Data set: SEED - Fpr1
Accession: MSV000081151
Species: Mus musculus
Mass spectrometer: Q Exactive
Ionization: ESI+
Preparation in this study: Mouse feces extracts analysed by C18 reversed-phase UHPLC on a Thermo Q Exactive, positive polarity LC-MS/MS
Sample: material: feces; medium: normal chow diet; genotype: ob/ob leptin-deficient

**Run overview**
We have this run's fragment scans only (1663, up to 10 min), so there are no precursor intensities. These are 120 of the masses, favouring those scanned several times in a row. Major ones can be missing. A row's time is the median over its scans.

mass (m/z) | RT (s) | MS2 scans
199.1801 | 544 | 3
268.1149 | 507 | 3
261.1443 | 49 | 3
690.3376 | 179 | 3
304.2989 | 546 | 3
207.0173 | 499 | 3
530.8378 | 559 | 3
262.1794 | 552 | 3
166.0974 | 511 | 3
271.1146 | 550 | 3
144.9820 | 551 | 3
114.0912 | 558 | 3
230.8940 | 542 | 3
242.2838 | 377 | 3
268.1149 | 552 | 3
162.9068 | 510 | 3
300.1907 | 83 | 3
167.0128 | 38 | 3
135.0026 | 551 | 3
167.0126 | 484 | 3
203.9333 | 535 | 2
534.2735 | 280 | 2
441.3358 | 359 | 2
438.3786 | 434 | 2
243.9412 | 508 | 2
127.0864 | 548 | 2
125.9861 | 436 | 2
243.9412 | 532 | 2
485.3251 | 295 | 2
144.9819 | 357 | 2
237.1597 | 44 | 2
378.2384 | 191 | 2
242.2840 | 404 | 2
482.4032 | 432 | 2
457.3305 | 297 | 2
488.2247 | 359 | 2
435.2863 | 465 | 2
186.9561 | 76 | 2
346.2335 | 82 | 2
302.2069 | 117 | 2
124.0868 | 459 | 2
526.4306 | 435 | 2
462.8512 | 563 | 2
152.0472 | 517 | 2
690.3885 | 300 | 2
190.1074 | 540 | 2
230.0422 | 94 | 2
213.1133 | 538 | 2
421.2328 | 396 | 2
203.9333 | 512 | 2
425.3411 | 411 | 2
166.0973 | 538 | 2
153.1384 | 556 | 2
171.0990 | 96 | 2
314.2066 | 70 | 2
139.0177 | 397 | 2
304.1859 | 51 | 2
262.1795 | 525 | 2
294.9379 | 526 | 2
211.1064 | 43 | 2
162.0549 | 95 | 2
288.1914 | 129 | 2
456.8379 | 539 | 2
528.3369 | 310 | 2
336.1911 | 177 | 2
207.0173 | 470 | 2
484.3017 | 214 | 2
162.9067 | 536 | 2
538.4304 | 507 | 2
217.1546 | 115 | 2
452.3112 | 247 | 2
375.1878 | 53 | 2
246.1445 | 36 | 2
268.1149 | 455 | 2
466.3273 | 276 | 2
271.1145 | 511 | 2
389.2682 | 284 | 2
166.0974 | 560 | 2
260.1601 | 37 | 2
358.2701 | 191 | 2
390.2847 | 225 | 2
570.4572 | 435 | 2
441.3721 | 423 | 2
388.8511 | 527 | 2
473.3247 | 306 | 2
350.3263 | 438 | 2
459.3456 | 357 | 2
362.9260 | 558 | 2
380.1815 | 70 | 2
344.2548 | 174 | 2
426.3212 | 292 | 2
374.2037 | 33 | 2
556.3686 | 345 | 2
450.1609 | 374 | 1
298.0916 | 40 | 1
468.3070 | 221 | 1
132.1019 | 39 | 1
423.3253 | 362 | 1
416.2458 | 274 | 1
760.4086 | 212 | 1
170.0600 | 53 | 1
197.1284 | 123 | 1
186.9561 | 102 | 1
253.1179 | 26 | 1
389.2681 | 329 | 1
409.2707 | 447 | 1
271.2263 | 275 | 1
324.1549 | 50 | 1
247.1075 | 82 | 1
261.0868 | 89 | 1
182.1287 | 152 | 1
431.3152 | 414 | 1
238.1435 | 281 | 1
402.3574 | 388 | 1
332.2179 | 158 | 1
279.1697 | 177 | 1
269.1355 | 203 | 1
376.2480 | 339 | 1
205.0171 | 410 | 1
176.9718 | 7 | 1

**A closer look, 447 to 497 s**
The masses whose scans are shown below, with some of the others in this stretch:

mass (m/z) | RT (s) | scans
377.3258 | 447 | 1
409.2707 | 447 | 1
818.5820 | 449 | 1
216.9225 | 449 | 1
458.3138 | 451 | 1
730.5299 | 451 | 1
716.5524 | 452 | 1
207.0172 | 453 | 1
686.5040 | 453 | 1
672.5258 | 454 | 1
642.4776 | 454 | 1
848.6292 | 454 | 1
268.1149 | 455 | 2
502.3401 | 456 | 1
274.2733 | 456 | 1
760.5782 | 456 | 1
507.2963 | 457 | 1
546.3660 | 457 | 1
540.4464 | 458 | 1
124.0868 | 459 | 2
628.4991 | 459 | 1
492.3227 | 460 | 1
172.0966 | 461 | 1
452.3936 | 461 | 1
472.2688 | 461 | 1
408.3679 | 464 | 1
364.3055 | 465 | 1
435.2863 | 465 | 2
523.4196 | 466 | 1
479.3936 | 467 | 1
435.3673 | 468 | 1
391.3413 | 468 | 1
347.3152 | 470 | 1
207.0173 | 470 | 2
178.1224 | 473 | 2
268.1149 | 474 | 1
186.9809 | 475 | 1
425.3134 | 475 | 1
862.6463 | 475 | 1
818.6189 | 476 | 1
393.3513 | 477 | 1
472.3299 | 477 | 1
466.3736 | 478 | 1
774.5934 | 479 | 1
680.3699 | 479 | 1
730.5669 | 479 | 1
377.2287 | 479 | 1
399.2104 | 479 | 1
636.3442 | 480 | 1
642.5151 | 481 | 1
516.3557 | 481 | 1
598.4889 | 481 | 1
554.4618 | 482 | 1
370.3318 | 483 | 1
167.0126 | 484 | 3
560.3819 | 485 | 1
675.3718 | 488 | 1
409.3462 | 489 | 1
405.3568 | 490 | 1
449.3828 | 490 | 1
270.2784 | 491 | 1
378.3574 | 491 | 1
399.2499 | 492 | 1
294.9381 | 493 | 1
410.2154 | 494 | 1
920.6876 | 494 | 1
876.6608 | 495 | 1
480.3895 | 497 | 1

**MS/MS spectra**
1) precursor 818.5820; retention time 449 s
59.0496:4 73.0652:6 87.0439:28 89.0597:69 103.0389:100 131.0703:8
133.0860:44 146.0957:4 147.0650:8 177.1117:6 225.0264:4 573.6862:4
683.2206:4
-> Fragments with one fitting formula: 133.0860 C6H13O3+, 131.0703 C6H11O3+, 103.0389 C4H7O3+, 89.0597 C4H9O2+, 87.0439 C4H7O2+, 73.0652 C4H9O+. Possible markers: 133.0860 (polyethylene glycol unit), 89.0597 (polyethylene glycol unit). No formula scored well. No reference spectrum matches.

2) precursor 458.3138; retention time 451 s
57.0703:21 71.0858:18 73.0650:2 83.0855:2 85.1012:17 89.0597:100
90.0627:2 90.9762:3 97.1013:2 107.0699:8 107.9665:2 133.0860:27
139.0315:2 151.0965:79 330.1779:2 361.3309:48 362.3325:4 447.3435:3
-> Tentatively 2-[2-(2-pentadecoxyethoxy)ethoxy]ethyl hydrogen sulfate, CCCCCCCCCCCCCCCOCCOCCOCCOS(=O)(=O)O or a related isomer (C21H44O7S, [M+NH4]+).
Peaks:
57.0703 C4H9+
71.0858 C5H11+
85.1012 C6H13+
89.0597 C4H9O2+
107.0699 C4H11O3+
133.0860 C6H13O3+
151.0965 C6H15O4+
361.3309 C21H45O4+ (loss of H3NO3S)

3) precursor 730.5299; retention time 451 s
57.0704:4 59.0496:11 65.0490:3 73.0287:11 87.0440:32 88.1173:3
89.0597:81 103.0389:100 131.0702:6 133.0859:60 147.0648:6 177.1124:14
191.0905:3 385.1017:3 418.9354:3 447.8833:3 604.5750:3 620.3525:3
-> Ion C36H76NO13+, likely [M+NH4]+ of C36H72O13; structure open. Class: Carboxylic acids and derivatives.
Structure candidates for C36H72O13 [M+NH4]+, most likely first:
CCCCCCCCCCOCCOCCOCCOCCOCCOCCOCCOCCOCCOCCOCC(=O)OC(C)(C)C 0.13
CCCCCCCCCCCCCCOC(=O)COCCOCCOCCOCCOCCOCCOCCOCCOCCOCCO (in silico) 0.09
CCCCCCCCCCCCCCOCCOCCOCCOCCOCCOCCOCCOCCOCCOCCOCC(=O)O 0.08
something else 0.70
Peaks:
59.0496 C3H7O+
73.0287 C3H5O2+
87.0440 C4H7O2+
89.0597 C4H9O2+
103.0389 C4H7O3+
131.0702 C6H11O3+
133.0859 C6H13O3+
147.0648 C6H11O4+
177.1124 C8H17O4+

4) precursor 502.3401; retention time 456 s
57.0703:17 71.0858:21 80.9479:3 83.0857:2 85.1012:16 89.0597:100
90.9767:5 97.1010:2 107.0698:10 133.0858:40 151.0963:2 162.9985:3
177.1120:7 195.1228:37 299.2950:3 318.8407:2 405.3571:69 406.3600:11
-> Tentatively CCCCCCCCCCCCCCCOCCOCCOCCOCCOS(=O)(=O)O or a related isomer (C23H48O8S, [M+NH4]+).
Peaks:
57.0703 C4H9+
71.0858 C5H11+
85.1012 C6H13+
89.0597 C4H9O2+
107.0698 C4H11O3+
133.0858 C6H13O3+
177.1120 C8H17O4+
195.1228 C8H19O5+
405.3571 C23H49O5+ (loss of H3NO3S)

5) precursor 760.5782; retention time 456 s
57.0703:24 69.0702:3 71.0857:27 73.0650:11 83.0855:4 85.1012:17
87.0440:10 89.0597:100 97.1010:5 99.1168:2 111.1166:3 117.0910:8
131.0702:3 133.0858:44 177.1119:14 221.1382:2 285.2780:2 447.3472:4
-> Tentatively CCCCCCCCCCCCCCOCCOCCOCCOCCOCCOCCOCCOCCOCCOCCOCCOCCO or a related isomer (C38H78O13, [M+NH4]+). Class: Organooxygen compounds.
Peaks:
57.0703 C4H9+
71.0857 C5H11+
73.0650 C4H9O+
83.0855 C6H11+
85.1012 C6H13+
87.0440 C4H7O2+
89.0597 C4H9O2+
97.1010 C7H13+
117.0910 C6H13O2+
133.0858 C6H13O3+
177.1119 C8H17O4+

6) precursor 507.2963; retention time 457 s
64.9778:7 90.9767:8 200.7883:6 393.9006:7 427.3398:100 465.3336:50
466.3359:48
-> Elutes with scan 4, and together they fit one molecule, C23H48O8S, as [M+NH4]+ there and [M+Na]+ here. Tentatively CCCCCCCCCCCCCCCOCCOCCOCCOCCOS(=O)(=O)O or a related isomer (C23H48O8S, [M+Na]+). This ion alone may not settle the call.
Peaks:
427.3398 C23H48NaO5+ (loss of SO3)

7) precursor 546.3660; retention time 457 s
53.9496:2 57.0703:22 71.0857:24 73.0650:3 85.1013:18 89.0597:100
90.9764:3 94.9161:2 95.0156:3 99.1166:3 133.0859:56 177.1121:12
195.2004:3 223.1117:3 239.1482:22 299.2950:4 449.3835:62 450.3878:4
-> [M+NH4]+ of C25H52O9S; probably CCCCCCCCCCCCCCCOCCOCCOCCOCCOCCOS(=O)(=O)O or a near isomer.
Peaks:
57.0703 C4H9+
71.0857 C5H11+
85.1013 C6H13+
89.0597 C4H9O2+
133.0859 C6H13O3+
177.1121 C8H17O4+
239.1482 C10H23O6+
299.2950 C19H39O2+
449.3835 C25H53O6+ (loss of H3NO3S)

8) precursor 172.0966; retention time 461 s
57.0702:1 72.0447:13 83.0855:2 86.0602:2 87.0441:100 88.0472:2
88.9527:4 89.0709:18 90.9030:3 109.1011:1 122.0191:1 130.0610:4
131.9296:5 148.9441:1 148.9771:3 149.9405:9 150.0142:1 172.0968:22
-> Composition C8H14NO3+; not identified further.
Peaks:
72.0447 C3H6NO+
87.0441 C4H7O2+ (loss of C4H7NO)
172.0968 C8H14NO3+ (precursor)

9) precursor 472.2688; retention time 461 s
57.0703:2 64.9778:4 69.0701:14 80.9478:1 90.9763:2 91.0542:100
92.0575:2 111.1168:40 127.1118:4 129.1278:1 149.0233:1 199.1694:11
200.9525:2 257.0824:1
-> Tentatively CC(C)C(=O)OCC(C)(C)C(OC(=O)c1ccccc1C(=O)OCc1ccccc1)C(C)C or a related isomer (C27H34O6, [M+NH4]+).
Peaks:
69.0701 C5H9+
91.0542 C7H7+
111.1168 C8H15+
199.1694 C12H23O2+

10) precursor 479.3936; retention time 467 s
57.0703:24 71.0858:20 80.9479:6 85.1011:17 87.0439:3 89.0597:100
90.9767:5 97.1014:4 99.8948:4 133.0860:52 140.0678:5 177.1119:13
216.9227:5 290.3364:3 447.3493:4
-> Tentatively 3,6,9,12,15,18-Hexaoxadotriacontan-1-ol, CCCCCCCCCCCCCCOCCOCCOCCOCCOCCOCCO or a related isomer (C26H54O7, [M+H]+).
Peaks:
57.0703 C4H9+
71.0858 C5H11+
85.1011 C6H13+
97.1014 C7H13+

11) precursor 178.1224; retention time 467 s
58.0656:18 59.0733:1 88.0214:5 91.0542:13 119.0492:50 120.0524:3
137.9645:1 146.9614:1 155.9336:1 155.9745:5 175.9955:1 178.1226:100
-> Composition C11H16NO+; not identified further. Class: Benzene and substituted derivatives.
Structure candidates for C11H16NO [M]+, most likely first:
(3-formylphenyl)methyl-trimethylazanium, C[N+](C)(C)Cc1cccc(C=O)c1 0.34
(2-formylphenyl)methyl-trimethylazanium, C[N+](C)(C)Cc1ccccc1C=O 0.27
trimethyl(phenacyl)azanium, C[N+](C)(C)CC(=O)c1ccccc1 0.16
(4-formylphenyl)methyl-trimethylazanium, C[N+](C)(C)Cc1ccc(C=O)cc1 0.04
something else 0.19
Peaks:
58.0656 C3H8N+
91.0542 C7H7+ (loss of C4H9NO)
119.0492 C8H7O+ (loss of C3H9N)
178.1226 C11H16NO+ (precursor)

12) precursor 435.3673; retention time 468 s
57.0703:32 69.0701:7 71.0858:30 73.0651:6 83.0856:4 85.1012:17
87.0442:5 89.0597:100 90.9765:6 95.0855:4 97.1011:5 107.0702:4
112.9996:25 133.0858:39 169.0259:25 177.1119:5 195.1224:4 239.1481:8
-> Tentatively CCCCCCCCCCCCCCOCCOCCOCCOCCOCCO or a related isomer (C24H50O6, [M+H]+).
Peaks:
57.0703 C4H9+
69.0701 C5H9+
71.0858 C5H11+
73.0651 C4H9O+
85.1012 C6H13+
87.0442 C4H7O2+
95.0855 C7H11+
97.1011 C7H13+
107.0702 C4H11O3+
195.1224 C8H19O5+
239.1481 C10H23O6+

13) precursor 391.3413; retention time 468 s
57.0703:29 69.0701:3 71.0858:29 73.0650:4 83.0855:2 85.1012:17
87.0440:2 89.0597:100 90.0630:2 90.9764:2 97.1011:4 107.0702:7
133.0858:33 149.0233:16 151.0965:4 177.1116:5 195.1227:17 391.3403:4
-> Tentatively 2-[2-[2-(2-tetradecoxyethoxy)ethoxy]ethoxy]ethanol, CCCCCCCCCCCCCCOCCOCCOCCOCCO or a related isomer (C22H46O5, [M+H]+).
Peaks:
57.0703 C4H9+
71.0858 C5H11+
85.1012 C6H13+
107.0702 C4H11O3+
151.0965 C6H15O4+
195.1227 C8H19O5+
391.3403 C22H47O5+ (precursor)

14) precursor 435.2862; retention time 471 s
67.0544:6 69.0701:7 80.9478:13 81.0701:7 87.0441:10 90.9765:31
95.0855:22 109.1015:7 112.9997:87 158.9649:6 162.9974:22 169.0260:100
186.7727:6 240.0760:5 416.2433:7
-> Ion C22H44O6P+, likely [M+H]+ of C22H43O6P; structure open.
Structure candidates for C22H43O6P [M+H]+, most likely first:
CCCCCCCCC=CCCCCCCC=COCC(O)COP(=O)(O)OC (in silico) 0.15
something else 0.85
Peaks:
67.0544 C5H7+
69.0701 C5H9+
81.0701 C6H9+
87.0441 C4H7O2+
95.0855 C7H11+
109.1015 C8H13+
112.9997 CH6O4P+
169.0260 C4H10O5P+

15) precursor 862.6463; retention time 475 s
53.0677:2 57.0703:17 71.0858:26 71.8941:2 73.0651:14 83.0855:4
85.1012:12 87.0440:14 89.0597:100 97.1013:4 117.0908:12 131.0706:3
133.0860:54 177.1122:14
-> Tentatively CCCCCCCCCCCCCCCOCCOCCOCCOCCOCCOCCOCCOCCOCCOCCOCCOCCOCCOCCO or a related isomer (C43H88O15, [M+NH4]+).
Peaks:
57.0703 C4H9+
71.0858 C5H11+
73.0651 C4H9O+
85.1012 C6H13+
87.0440 C4H7O2+
89.0597 C4H9O2+
117.0908 C6H13O2+
133.0860 C6H13O3+
177.1122 C8H17O4+

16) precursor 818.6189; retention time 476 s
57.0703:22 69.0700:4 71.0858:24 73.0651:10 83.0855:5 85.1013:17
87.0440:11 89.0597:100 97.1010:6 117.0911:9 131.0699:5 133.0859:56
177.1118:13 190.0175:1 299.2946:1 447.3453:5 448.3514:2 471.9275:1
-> Tentatively CCCCCCCCCCCCCCCOCCOCCOCCOCCOCCOCCOCCOCCOCCOCCOCCOCCOCCO or a related isomer (C41H84O14, [M+NH4]+).
Peaks:
57.0703 C4H9+
71.0858 C5H11+
73.0651 C4H9O+
83.0855 C6H11+
85.1013 C6H13+
87.0440 C4H7O2+
89.0597 C4H9O2+
97.1010 C7H13+
117.0911 C6H13O2+
131.0699 C6H11O3+
133.0859 C6H13O3+
177.1118 C8H17O4+
447.3453 C28H47O4+

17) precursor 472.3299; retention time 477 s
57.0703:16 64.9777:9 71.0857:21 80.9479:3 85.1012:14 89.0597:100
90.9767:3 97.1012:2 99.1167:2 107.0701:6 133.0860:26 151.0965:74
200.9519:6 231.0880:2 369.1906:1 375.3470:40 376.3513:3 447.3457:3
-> Tentatively 2-[2-(2-hexadecoxyethoxy)ethoxy]ethyl hydrogen sulfate, CCCCCCCCCCCCCCCCOCCOCCOCCOS(=O)(=O)O or a related isomer (C22H46O7S, [M+NH4]+).
Peaks:
57.0703 C4H9+
71.0857 C5H11+
85.1012 C6H13+
89.0597 C4H9O2+
107.0701 C4H11O3+
133.0860 C6H13O3+
151.0965 C6H15O4+
375.3470 C22H47O4+ (loss of H3NO3S)

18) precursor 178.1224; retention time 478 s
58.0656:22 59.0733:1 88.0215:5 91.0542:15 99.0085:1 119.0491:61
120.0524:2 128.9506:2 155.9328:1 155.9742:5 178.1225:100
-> Composition C11H16NO+; not identified further. Class: Benzene and substituted derivatives.
Structure candidates for C11H16NO [M]+, most likely first:
(3-formylphenyl)methyl-trimethylazanium, C[N+](C)(C)Cc1cccc(C=O)c1 0.34
(2-formylphenyl)methyl-trimethylazanium, C[N+](C)(C)Cc1ccccc1C=O 0.27
trimethyl(phenacyl)azanium, C[N+](C)(C)CC(=O)c1ccccc1 0.16
(4-formylphenyl)methyl-trimethylazanium, C[N+](C)(C)Cc1ccc(C=O)cc1 0.04
something else 0.19
Peaks:
58.0656 C3H8N+
91.0542 C7H7+ (loss of C4H9NO)
119.0491 C8H7O+ (loss of C3H9N)
178.1225 C11H16NO+ (precursor)

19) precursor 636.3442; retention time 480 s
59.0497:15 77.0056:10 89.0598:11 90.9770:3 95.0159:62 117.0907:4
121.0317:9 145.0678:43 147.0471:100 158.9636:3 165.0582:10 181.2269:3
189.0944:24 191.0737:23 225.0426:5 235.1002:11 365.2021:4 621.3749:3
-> Fragments with one fitting formula: 89.0598 C4H9O2+, 59.0497 C3H7O+. No formula scored well. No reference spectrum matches.

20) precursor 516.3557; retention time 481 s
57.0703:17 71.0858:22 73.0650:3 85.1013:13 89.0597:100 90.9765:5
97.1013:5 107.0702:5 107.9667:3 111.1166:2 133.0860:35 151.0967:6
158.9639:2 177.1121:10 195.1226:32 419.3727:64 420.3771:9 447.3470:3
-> Tentatively CCCCCCCCCCCCCCCCOCCOCCOCCOCCOS(=O)(=O)O or a related isomer (C24H50O8S, [M+NH4]+).
Peaks:
57.0703 C4H9+
71.0858 C5H11+
85.1013 C6H13+
89.0597 C4H9O2+
97.1013 C7H13+
107.0702 C4H11O3+
133.0860 C6H13O3+
151.0967 C6H15O4+
177.1121 C8H17O4+
195.1226 C8H19O5+
419.3727 C24H51O5+ (loss of H3NO3S)

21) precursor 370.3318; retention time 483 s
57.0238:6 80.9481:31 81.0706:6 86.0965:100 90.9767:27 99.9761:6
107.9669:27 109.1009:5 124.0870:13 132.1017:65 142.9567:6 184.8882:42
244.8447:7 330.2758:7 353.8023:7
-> Fragments with one fitting formula: 124.0870 C6H10N3+, 109.1009 C8H13+, 86.0965 C5H12N+, 81.0706 C6H9+. Possible markers: 86.0965 (leucine or isoleucine immonium). No formula scored well. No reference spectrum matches.

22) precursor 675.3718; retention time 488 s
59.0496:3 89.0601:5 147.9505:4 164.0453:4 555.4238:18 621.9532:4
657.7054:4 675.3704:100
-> Fragments with one fitting formula: 89.0601 C4H9O2+, 59.0496 C3H7O+. Possible markers: 89.0601 (polyethylene glycol unit). No formula scored well. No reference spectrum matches.

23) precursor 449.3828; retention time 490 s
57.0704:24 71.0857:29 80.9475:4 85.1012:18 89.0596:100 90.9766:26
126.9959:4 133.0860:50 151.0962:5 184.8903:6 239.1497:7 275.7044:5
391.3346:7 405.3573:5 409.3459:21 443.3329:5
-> Tentatively CCCCCCCCCCCCCCCOCCOCCOCCOCCOCCO or a related isomer (C25H52O6, [M+H]+).
Peaks:
57.0704 C4H9+
71.0857 C5H11+
85.1012 C6H13+
151.0962 C6H15O4+
239.1497 C10H23O6+
405.3573 C23H49O5+ (loss of C2H4O)

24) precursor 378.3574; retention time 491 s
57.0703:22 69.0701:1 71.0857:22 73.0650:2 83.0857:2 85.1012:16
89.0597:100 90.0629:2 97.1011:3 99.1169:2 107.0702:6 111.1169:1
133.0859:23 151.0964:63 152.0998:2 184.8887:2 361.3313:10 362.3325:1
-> Tentatively 2-[2-(2-pentadecoxyethoxy)ethoxy]ethanol, CCCCCCCCCCCCCCCOCCOCCOCCO or a related isomer (C21H44O4, [M+NH4]+).
Peaks:
57.0703 C4H9+
71.0857 C5H11+
85.1012 C6H13+
107.0702 C4H11O3+
151.0964 C6H15O4+
361.3313 C21H45O4+ (loss of NH3)

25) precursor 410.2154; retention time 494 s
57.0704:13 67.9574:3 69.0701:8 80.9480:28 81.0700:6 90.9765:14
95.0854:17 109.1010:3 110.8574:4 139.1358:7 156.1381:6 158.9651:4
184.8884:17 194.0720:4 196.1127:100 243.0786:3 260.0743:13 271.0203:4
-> Fragments with one fitting formula: 95.0854 C7H11+, 81.0700 C6H9+, 69.0701 C5H9+, 57.0704 C4H9+. No formula scored well. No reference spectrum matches.

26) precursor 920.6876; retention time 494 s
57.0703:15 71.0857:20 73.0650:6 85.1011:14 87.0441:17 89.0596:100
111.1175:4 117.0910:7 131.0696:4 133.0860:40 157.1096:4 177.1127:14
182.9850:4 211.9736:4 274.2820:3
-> [M+NH4]+ of C46H94O16; probably CCCCCCCCCCCCCCCCOCCOCCOCCOCCOCCOCCOCCOCCOCCOCCOCCOCCOCCOCCOCCO or a near isomer.
Peaks:
57.0703 C4H9+
71.0857 C5H11+
73.0650 C4H9O+
85.1011 C6H13+
87.0441 C4H7O2+
89.0596 C4H9O2+
117.0910 C6H13O2+
131.0696 C6H11O3+
133.0860 C6H13O3+
177.1127 C8H17O4+

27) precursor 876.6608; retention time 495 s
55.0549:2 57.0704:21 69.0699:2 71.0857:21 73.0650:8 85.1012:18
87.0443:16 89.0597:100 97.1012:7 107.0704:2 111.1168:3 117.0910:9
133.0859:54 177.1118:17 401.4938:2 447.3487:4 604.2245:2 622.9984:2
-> Tentatively CCCCCCCCCCCCCCCCOCCOCCOCCOCCOCCOCCOCCOCCOCCOCCOCCOCCOCCOCCO or a related isomer (C44H90O15, [M+NH4]+).
Peaks:
57.0704 C4H9+
71.0857 C5H11+
73.0650 C4H9O+
85.1012 C6H13+
87.0443 C4H7O2+
89.0597 C4H9O2+
97.1012 C7H13+
117.0910 C6H13O2+
133.0859 C6H13O3+
177.1118 C8H17O4+

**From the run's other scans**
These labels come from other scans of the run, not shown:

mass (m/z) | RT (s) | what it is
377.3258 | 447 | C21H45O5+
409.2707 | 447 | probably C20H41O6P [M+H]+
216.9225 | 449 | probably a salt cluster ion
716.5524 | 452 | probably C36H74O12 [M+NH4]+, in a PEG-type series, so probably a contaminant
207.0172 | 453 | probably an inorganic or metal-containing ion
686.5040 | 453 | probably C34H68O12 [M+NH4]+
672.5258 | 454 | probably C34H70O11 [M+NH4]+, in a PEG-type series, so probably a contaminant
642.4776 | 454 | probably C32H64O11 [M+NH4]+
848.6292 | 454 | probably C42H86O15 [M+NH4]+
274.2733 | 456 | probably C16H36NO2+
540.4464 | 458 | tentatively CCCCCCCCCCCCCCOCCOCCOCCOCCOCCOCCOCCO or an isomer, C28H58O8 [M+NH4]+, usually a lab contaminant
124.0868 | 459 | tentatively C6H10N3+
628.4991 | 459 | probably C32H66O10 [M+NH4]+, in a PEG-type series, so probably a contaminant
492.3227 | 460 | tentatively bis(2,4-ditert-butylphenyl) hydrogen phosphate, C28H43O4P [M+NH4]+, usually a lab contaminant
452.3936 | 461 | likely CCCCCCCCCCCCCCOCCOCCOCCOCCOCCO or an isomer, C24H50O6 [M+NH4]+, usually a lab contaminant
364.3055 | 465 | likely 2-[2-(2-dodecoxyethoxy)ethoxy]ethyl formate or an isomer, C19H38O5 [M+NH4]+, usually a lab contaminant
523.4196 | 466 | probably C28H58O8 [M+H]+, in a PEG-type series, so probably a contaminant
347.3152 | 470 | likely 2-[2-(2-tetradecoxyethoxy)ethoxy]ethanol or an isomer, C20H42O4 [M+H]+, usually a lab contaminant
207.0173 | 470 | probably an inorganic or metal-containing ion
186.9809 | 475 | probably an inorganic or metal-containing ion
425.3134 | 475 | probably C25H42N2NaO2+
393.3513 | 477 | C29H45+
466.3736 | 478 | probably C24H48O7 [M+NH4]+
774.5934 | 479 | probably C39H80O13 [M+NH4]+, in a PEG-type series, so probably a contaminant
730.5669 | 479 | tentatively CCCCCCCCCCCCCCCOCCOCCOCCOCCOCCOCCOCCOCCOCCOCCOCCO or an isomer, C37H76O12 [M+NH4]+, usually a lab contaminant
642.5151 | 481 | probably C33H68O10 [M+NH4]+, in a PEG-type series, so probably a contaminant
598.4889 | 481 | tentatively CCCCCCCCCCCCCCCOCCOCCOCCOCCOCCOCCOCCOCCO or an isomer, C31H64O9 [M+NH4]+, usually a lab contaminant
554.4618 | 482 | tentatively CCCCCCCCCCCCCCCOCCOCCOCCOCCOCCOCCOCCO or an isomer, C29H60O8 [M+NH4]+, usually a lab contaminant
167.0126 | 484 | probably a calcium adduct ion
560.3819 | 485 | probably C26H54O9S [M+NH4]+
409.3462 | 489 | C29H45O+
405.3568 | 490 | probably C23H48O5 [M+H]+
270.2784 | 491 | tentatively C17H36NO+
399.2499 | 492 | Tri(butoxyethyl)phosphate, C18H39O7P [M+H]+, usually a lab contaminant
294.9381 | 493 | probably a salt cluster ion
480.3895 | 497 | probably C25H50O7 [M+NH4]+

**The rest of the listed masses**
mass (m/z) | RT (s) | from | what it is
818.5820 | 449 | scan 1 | unknown
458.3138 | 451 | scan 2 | tentatively 2-[2-(2-pentadecoxyethoxy)ethoxy]ethyl hydrogen sulfate or an isomer, C21H44O7S [M+NH4]+, usually a lab contaminant
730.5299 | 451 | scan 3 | probably C36H72O13 [M+NH4]+
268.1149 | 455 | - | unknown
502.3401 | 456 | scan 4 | tentatively CCCCCCCCCCCCCCCOCCOCCOCCOCCOS(=O)(=O)O or an isomer, C23H48O8S [M+NH4]+, usually a lab contaminant
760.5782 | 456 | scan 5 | tentatively CCCCCCCCCCCCCCOCCOCCOCCOCCOCCOCCOCCOCCOCCOCCOCCOCCO or an isomer, C38H78O13 [M+NH4]+, usually a lab contaminant
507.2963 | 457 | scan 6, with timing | probably [M+Na]+ of the molecule that gives 502.3401 (tentatively CCCCCCCCCCCCCCCOCCOCCOCCOCCOS(=O)(=O)O or an isomer), usually a lab contaminant
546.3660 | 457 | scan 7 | likely CCCCCCCCCCCCCCCOCCOCCOCCOCCOCCOS(=O)(=O)O or an isomer, C25H52O9S [M+NH4]+, usually a lab contaminant
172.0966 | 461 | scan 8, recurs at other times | C8H14NO3+ (perhaps background, or a peak's tail)
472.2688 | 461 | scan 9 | tentatively CC(C)C(=O)OCC(C)(C)C(OC(=O)c1ccccc1C(=O)OCc1ccccc1)C(C)C or an isomer, C27H34O6 [M+NH4]+, usually a lab contaminant
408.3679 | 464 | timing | probably [M+NH4]+ of the molecule that gives 391.3413 (C22H46O5), usually a lab contaminant
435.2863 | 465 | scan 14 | probably C22H43O6P [M+H]+
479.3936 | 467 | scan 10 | tentatively 3,6,9,12,15,18-Hexaoxadotriacontan-1-ol or an isomer, C26H54O7 [M+H]+, usually a lab contaminant
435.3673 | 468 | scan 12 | tentatively CCCCCCCCCCCCCCOCCOCCOCCOCCOCCO or an isomer, C24H50O6 [M+H]+, usually a lab contaminant
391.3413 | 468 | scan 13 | tentatively 2-[2-[2-(2-tetradecoxyethoxy)ethoxy]ethoxy]ethanol or an isomer, C22H46O5 [M+H]+, usually a lab contaminant
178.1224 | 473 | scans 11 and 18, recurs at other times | C11H16NO+ (perhaps background, or a peak's tail)
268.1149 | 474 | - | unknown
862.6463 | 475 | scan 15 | tentatively CCCCCCCCCCCCCCCOCCOCCOCCOCCOCCOCCOCCOCCOCCOCCOCCOCCOCCOCCO or an isomer, C43H88O15 [M+NH4]+, usually a lab contaminant
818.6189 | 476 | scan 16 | tentatively CCCCCCCCCCCCCCCOCCOCCOCCOCCOCCOCCOCCOCCOCCOCCOCCOCCOCCO or an isomer, C41H84O14 [M+NH4]+, usually a lab contaminant
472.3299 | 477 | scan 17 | tentatively 2-[2-(2-hexadecoxyethoxy)ethoxy]ethyl hydrogen sulfate or an isomer, C22H46O7S [M+NH4]+, usually a lab contaminant
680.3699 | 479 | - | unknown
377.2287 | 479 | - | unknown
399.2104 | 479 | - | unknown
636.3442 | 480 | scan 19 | unknown
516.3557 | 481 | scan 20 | tentatively CCCCCCCCCCCCCCCCOCCOCCOCCOCCOS(=O)(=O)O or an isomer, C24H50O8S [M+NH4]+, usually a lab contaminant
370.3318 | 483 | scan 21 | unknown
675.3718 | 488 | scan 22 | unknown
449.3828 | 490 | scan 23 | tentatively CCCCCCCCCCCCCCCOCCOCCOCCOCCOCCO or an isomer, C25H52O6 [M+H]+, usually a lab contaminant
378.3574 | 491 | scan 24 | tentatively 2-[2-(2-pentadecoxyethoxy)ethoxy]ethanol or an isomer, C21H44O4 [M+NH4]+, usually a lab contaminant
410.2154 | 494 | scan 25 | unknown
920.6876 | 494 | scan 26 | likely CCCCCCCCCCCCCCCCOCCOCCOCCOCCOCCOCCOCCOCCOCCOCCOCCOCCOCCOCCOCCO or an isomer, C46H94O16 [M+NH4]+, usually a lab contaminant
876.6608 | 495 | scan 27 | tentatively CCCCCCCCCCCCCCCCOCCOCCOCCOCCOCCOCCOCCOCCOCCOCCOCCOCCOCCOCCO or an isomer, C44H90O15 [M+NH4]+, usually a lab contaminant

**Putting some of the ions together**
- At 456 s, 2 masses probably come from one molecule, tentatively CCCCCCCCCCCCCCCOCCOCCOCCOCCOS(=O)(=O)O or an isomer (C23H48O8S), usually a lab contaminant: 502.3401 [M+NH4]+ and 507.2963 [M+Na]+.
- At 468 s, 2 masses probably come from one molecule, tentatively 2-[2-[2-(2-tetradecoxyethoxy)ethoxy]ethoxy]ethanol or an isomer (C22H46O5), usually a lab contaminant: 391.3413 [M+H]+ and 408.3679 [M+NH4]+.